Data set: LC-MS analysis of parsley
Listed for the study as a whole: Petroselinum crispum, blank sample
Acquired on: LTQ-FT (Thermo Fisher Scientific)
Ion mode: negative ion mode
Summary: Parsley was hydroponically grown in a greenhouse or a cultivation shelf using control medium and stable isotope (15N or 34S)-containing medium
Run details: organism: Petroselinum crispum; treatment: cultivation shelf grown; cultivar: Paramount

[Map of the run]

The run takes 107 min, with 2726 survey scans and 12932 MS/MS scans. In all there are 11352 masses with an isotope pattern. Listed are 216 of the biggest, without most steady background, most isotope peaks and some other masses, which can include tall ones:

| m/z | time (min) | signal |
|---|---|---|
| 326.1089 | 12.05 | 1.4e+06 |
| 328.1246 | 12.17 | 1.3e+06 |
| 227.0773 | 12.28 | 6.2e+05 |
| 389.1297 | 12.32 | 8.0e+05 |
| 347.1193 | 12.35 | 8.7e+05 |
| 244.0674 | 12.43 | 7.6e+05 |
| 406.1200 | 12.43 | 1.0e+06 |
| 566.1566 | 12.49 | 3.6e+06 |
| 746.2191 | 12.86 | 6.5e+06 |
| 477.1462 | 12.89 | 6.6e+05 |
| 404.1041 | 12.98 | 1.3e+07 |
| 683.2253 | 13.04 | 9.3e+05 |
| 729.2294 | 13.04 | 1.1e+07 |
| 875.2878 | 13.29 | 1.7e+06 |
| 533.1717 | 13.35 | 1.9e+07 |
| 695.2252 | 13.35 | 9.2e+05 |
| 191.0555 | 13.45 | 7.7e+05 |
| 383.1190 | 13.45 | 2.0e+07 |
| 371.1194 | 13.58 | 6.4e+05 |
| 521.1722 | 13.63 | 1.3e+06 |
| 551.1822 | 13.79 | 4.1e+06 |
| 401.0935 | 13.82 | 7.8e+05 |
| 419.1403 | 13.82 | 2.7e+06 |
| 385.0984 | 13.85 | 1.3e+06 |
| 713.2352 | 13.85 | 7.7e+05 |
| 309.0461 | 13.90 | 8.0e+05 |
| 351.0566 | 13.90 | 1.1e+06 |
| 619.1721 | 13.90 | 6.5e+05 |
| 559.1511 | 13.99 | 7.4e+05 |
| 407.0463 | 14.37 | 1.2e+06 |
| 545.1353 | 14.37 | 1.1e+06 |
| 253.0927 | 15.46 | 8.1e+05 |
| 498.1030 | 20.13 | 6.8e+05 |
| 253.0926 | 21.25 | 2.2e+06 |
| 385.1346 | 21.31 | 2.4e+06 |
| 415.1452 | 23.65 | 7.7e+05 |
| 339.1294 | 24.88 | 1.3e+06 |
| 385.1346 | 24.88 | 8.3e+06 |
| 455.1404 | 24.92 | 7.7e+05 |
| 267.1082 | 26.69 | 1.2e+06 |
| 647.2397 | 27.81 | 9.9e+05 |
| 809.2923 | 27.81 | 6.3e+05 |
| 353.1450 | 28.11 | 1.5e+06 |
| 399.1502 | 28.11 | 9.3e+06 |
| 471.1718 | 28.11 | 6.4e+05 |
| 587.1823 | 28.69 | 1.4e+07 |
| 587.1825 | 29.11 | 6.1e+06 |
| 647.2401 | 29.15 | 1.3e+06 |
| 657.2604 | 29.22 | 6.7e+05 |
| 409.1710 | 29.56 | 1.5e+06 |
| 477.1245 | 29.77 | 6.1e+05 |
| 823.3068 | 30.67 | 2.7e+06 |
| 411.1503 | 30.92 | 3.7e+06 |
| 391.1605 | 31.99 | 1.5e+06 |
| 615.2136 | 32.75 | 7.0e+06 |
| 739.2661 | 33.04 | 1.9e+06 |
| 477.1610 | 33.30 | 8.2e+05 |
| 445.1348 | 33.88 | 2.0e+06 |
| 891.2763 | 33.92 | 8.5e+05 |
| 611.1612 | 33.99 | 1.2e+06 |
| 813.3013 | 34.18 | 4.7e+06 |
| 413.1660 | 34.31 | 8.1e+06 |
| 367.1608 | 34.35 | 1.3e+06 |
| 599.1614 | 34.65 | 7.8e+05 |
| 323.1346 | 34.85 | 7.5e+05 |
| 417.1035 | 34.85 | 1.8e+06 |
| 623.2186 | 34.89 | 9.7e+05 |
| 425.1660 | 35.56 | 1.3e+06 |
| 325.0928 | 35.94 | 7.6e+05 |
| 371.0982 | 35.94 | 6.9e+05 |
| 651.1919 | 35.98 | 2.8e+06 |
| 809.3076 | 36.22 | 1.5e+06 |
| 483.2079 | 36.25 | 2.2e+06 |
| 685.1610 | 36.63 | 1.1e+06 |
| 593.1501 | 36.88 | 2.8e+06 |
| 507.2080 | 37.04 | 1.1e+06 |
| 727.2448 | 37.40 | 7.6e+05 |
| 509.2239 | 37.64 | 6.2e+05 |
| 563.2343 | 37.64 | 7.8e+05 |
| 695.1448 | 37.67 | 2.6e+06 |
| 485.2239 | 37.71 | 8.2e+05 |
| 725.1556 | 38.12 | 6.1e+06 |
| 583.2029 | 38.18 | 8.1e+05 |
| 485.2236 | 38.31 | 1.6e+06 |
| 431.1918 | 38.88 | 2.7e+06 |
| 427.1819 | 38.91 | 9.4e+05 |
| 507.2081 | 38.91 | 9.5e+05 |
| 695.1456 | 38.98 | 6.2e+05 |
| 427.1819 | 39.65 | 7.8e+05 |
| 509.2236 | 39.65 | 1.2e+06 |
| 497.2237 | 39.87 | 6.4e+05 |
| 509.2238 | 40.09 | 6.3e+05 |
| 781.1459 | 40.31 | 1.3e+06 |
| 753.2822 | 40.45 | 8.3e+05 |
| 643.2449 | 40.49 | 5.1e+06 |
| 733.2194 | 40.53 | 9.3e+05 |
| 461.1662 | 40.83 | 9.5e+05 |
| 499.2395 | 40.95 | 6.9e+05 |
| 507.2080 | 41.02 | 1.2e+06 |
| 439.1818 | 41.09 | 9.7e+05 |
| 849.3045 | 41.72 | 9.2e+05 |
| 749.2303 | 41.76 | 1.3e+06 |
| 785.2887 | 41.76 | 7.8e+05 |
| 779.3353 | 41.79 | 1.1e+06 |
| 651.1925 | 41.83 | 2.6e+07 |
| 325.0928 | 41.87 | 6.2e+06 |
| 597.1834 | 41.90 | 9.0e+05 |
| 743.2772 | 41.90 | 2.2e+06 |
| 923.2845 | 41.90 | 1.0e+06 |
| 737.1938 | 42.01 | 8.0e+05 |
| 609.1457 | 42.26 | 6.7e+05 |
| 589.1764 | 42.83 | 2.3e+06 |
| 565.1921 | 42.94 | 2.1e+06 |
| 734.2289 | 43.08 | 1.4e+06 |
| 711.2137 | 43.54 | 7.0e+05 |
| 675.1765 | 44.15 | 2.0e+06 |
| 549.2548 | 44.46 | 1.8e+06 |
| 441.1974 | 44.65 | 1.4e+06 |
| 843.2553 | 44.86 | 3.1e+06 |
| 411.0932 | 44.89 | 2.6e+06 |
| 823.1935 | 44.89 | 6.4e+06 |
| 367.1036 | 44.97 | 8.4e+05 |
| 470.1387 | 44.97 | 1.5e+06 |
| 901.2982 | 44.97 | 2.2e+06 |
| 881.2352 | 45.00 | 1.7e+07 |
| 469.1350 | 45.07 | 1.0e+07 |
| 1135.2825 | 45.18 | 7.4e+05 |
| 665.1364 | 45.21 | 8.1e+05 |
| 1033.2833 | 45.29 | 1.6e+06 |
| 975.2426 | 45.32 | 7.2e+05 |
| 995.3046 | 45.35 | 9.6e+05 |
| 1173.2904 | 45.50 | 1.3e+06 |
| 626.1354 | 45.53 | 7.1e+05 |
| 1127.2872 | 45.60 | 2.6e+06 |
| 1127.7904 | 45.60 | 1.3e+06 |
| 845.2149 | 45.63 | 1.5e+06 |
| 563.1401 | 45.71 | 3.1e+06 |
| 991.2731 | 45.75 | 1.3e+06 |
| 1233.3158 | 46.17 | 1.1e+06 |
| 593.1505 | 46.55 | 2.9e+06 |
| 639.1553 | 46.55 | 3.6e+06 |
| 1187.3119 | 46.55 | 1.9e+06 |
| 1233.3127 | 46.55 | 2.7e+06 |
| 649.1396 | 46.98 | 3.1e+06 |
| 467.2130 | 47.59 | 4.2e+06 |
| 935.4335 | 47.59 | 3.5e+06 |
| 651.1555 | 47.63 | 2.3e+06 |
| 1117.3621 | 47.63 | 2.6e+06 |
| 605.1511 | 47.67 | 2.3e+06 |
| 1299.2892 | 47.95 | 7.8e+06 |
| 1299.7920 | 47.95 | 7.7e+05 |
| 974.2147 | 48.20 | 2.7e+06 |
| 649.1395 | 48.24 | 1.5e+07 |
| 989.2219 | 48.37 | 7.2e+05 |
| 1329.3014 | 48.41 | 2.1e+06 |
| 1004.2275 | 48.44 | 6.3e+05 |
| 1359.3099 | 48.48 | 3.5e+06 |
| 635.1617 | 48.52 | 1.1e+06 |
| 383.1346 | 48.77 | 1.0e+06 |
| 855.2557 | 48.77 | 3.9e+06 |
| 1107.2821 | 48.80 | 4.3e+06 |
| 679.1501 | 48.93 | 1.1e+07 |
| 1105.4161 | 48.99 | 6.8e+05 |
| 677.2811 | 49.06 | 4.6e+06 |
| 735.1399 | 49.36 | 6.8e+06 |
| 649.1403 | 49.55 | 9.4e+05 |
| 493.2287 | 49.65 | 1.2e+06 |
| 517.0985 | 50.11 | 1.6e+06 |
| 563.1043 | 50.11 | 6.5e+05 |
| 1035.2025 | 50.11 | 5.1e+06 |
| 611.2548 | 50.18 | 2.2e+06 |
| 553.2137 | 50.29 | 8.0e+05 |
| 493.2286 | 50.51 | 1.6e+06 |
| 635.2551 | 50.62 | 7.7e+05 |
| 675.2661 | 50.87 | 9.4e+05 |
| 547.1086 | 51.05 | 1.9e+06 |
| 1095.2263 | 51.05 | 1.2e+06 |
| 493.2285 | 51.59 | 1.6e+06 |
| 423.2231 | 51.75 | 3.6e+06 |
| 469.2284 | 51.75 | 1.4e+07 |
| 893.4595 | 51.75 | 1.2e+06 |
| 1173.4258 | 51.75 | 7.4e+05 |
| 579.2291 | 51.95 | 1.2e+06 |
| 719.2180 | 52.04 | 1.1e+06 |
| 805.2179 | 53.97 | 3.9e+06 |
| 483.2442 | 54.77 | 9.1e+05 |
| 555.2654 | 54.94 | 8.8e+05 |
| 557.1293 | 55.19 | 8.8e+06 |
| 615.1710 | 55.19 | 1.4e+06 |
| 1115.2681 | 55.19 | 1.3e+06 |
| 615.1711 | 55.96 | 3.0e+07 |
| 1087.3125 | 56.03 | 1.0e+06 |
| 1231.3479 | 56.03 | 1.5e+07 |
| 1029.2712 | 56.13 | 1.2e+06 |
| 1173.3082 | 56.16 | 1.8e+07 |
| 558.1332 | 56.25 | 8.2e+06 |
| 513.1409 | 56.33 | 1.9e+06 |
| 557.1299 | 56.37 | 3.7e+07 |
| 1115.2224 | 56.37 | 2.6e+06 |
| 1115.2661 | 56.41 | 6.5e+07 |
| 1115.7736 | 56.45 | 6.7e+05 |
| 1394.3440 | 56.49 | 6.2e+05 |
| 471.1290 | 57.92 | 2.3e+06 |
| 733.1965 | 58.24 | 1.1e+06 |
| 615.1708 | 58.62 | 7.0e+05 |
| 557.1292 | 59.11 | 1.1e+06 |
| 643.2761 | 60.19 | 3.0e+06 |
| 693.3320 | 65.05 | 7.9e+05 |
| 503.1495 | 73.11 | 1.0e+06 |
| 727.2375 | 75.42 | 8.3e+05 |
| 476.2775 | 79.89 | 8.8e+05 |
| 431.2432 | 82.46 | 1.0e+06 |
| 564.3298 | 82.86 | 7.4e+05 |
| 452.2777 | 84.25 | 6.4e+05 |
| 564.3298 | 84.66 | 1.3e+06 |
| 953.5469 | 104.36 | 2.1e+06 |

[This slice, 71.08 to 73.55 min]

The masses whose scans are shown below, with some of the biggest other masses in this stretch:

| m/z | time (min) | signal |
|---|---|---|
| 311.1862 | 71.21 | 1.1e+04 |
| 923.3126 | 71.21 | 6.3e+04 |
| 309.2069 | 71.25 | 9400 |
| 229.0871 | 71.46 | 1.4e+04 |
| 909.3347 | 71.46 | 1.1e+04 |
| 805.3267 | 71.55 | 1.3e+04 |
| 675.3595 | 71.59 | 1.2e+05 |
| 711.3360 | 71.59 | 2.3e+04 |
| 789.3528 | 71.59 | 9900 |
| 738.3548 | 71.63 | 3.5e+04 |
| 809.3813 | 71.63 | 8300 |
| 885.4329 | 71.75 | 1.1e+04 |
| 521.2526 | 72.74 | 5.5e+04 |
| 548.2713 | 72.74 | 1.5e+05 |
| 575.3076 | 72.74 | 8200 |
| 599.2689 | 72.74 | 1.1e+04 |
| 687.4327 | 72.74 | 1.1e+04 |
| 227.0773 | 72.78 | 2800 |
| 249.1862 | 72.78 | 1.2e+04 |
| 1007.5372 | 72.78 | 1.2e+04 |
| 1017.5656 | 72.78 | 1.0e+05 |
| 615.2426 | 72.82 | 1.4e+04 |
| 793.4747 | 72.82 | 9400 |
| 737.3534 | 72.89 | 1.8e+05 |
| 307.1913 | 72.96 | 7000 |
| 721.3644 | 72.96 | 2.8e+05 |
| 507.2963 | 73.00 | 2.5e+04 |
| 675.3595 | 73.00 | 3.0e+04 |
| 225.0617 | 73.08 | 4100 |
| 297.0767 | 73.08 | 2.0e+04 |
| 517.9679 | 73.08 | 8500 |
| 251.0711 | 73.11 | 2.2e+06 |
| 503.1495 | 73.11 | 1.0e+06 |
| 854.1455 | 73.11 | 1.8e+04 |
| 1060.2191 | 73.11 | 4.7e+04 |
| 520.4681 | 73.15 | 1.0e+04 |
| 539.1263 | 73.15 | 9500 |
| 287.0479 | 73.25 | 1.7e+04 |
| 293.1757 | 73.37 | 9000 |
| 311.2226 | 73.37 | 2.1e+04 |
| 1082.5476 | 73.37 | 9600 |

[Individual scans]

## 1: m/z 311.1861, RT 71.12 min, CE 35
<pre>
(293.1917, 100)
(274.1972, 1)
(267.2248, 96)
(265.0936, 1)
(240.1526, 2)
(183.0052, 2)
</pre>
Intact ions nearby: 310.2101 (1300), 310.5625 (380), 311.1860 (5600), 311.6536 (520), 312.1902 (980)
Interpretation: Ion formula probably C17H27O5-. Much of the strong signal is not assigned to this ion.

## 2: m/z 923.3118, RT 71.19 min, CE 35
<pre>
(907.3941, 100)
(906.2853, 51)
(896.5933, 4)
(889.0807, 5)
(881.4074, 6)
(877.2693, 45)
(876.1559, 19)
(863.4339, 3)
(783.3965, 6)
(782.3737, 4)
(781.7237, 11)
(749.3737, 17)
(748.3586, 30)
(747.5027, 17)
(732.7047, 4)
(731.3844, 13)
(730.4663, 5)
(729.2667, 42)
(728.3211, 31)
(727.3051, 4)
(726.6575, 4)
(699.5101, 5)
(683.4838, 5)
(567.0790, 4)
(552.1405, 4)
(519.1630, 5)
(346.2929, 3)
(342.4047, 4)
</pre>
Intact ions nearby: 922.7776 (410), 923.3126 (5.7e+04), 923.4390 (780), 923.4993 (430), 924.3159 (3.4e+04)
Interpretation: Losses from the precursor: NH3 to 906.2853, C2H6O to 877.2693. Formula: undetermined. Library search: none.

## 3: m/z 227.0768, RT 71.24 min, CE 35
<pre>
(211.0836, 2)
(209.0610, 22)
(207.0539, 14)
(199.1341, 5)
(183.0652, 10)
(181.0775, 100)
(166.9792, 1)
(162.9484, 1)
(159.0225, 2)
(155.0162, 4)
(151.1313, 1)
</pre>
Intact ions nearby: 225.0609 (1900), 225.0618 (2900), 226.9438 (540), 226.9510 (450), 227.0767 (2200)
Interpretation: Ion formula probably C7H15O8-. Much of the strong signal is not assigned to this ion.

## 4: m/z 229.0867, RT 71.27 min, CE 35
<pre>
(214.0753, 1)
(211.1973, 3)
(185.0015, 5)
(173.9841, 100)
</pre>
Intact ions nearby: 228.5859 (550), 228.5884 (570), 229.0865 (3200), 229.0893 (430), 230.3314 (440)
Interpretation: Ion formula probably C14H13O3-. This ion alone may not settle the call. Much of the strong signal is not assigned to this ion.

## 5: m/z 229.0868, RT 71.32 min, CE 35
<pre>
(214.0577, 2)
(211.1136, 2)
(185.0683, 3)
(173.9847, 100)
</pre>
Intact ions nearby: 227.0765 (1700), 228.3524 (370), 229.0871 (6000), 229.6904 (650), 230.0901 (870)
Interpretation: Ion formula probably C14H13O3-. This ion alone may not settle the call. Much of the strong signal is not assigned to this ion.

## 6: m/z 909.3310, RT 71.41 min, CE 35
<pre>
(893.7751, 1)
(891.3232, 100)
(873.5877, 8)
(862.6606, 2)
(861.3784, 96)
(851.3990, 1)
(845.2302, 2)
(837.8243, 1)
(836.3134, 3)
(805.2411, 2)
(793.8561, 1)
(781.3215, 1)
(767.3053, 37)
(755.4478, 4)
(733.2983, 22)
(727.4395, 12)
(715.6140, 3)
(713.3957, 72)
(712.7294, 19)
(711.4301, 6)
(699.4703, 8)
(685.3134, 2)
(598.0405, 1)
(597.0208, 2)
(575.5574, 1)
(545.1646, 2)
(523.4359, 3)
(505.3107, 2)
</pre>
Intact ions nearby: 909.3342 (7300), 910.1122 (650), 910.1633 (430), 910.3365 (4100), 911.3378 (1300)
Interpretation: Losses from the precursor: H2O to 891.3232, C6H8O6 to 733.2983. Formula: undetermined. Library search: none.

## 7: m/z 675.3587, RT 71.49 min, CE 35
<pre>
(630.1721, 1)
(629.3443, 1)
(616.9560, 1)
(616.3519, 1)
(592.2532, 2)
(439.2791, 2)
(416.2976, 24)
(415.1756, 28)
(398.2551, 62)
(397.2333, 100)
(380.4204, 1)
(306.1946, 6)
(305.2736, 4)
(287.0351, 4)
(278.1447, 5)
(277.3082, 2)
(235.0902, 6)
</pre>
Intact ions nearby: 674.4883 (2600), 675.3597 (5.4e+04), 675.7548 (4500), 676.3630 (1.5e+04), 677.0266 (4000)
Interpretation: Formula candidates: C27H56N4O13P-, score 0.52. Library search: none.

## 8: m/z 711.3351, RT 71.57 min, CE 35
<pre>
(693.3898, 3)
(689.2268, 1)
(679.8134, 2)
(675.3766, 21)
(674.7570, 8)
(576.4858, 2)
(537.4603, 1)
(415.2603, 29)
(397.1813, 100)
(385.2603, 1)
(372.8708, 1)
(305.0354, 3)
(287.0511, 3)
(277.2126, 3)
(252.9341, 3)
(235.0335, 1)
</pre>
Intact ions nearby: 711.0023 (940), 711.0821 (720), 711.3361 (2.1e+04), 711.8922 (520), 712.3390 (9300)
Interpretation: Formula candidates: C34H51N2O14-, score 0.13. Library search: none.

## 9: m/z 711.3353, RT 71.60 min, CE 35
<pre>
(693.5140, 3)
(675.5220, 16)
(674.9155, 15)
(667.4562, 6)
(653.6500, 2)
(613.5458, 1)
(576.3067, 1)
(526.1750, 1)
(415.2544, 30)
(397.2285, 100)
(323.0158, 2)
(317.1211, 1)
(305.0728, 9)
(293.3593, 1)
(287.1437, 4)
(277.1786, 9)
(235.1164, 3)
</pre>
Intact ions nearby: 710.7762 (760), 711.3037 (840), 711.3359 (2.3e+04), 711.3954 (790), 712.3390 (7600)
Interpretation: Formula: undetermined. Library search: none.

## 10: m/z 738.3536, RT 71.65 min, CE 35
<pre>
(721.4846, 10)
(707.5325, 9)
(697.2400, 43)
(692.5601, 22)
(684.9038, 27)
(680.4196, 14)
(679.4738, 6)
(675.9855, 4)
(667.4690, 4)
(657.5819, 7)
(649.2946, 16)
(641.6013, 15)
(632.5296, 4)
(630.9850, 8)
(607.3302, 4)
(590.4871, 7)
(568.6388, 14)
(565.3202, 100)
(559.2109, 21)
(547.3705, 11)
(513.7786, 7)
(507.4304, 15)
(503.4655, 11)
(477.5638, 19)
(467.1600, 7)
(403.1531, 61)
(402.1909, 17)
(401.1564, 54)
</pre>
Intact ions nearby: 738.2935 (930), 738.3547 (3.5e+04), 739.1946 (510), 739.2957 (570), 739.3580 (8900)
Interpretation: Formula candidates: C37H58NO10P2-, score 0.31. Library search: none.

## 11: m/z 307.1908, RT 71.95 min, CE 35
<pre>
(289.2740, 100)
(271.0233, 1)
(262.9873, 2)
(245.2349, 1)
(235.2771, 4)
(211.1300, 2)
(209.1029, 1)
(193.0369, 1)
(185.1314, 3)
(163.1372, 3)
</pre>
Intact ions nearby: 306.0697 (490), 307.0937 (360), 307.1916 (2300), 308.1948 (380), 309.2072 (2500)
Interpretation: Ion formula probably C18H27O4-. Much of the strong signal is not assigned to this ion.

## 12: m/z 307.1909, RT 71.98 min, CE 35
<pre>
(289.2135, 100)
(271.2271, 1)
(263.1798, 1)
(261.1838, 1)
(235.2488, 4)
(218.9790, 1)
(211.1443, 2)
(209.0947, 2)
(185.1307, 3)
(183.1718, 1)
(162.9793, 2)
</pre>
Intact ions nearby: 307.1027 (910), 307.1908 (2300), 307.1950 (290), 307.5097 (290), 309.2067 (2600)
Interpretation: Ion formula probably C18H27O4-. Much of the strong signal is not assigned to this ion.

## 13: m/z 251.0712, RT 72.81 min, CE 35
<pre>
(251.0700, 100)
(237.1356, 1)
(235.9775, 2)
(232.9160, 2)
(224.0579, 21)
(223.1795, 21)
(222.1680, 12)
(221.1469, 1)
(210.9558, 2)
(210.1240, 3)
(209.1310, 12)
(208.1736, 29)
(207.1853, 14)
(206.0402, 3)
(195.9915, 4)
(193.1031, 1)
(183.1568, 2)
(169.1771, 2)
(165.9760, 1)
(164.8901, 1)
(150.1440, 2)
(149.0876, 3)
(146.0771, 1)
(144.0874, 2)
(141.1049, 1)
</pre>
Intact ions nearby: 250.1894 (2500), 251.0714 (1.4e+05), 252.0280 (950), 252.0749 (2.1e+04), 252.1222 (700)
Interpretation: Ion formula probably C16H11O3-. This scan alone may not settle the call. Much of the strong signal is not assigned to this ion.

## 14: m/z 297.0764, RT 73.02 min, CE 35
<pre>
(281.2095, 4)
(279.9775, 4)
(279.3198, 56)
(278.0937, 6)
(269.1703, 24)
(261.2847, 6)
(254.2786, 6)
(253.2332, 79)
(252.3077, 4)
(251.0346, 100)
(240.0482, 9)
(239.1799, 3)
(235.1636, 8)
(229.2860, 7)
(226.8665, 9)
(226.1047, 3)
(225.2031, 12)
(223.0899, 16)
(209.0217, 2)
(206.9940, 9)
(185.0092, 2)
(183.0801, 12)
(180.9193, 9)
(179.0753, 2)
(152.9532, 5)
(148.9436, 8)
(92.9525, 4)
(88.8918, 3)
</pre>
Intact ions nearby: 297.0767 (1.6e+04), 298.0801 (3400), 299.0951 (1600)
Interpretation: Losses from the precursor: C2H6O to 251.0346. Ion formula probably C17H13O5-. Much of the strong signal is not assigned to this ion.

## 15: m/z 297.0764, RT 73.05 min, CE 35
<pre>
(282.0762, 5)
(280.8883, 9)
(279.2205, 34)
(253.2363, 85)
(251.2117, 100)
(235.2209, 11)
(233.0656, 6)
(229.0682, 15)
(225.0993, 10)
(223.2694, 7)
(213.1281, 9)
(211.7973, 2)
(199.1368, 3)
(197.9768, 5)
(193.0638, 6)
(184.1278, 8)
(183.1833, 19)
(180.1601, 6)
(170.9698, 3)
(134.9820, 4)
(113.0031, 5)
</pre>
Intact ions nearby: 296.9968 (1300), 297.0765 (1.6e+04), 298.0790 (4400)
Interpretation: Ion formula probably C17H13O5-. This scan alone may not settle the call. Much of the strong signal is not assigned to this ion.

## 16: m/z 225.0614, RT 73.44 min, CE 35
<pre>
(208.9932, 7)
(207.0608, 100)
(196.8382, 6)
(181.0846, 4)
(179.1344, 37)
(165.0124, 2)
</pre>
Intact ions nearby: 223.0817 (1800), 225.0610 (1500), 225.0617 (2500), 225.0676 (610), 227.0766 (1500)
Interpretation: Ion formula probably C7H13O8-. Much of the strong signal is not assigned to this ion.

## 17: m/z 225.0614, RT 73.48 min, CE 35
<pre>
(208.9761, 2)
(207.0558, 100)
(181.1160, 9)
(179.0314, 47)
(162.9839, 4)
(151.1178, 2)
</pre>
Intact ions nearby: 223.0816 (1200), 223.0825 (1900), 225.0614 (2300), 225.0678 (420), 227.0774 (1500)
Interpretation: Ion formula probably C7H13O8-. Much of the strong signal is not assigned to this ion.

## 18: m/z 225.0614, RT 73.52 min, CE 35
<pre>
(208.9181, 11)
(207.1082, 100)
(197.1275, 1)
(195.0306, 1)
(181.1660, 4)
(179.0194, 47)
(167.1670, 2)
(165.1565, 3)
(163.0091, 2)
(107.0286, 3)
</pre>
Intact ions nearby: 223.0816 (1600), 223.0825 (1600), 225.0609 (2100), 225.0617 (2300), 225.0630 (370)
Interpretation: Losses from the precursor: C2H6O to 179.0194. Ion formula probably C7H13O8-. Much of the strong signal is not assigned to this ion. The spectrum may be mixed.

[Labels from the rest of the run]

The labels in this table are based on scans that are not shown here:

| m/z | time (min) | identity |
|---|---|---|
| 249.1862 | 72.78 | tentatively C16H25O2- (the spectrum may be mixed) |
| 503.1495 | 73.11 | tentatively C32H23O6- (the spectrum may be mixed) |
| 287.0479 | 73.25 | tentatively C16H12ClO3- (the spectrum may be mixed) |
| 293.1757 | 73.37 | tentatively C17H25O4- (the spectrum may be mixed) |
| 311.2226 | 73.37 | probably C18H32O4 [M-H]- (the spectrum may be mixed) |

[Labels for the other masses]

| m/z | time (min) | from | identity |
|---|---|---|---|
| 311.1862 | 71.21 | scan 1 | tentatively C17H27O5- (the spectrum may be mixed) |
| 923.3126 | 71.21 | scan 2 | unknown |
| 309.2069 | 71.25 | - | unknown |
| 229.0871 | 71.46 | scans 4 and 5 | tentatively C14H13O3- (the spectrum may be mixed) |
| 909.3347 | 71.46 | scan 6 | unknown |
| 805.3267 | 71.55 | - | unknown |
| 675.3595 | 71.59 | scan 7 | unknown |
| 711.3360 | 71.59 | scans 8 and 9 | unknown |
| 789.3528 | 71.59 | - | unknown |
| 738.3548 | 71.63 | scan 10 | unknown |
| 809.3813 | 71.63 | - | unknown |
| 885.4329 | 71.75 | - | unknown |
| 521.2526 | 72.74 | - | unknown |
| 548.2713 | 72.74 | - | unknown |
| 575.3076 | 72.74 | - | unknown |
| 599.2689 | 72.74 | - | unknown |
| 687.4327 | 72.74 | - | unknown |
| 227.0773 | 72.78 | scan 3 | tentatively C7H15O8- (the spectrum may be mixed) |
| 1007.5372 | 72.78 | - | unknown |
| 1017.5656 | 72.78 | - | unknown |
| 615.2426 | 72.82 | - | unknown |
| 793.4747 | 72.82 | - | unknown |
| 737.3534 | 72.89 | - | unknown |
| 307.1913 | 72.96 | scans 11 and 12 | tentatively C18H27O4- (the spectrum may be mixed) |
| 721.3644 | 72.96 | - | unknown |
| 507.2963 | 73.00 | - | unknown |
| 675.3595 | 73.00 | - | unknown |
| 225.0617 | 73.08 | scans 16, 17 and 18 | tentatively C7H13O8- (the spectrum may be mixed) |
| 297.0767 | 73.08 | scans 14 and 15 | tentatively C17H13O5- (the spectrum may be mixed) |
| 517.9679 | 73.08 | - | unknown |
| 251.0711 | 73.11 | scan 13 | tentatively C16H11O3- (the spectrum may be mixed) |
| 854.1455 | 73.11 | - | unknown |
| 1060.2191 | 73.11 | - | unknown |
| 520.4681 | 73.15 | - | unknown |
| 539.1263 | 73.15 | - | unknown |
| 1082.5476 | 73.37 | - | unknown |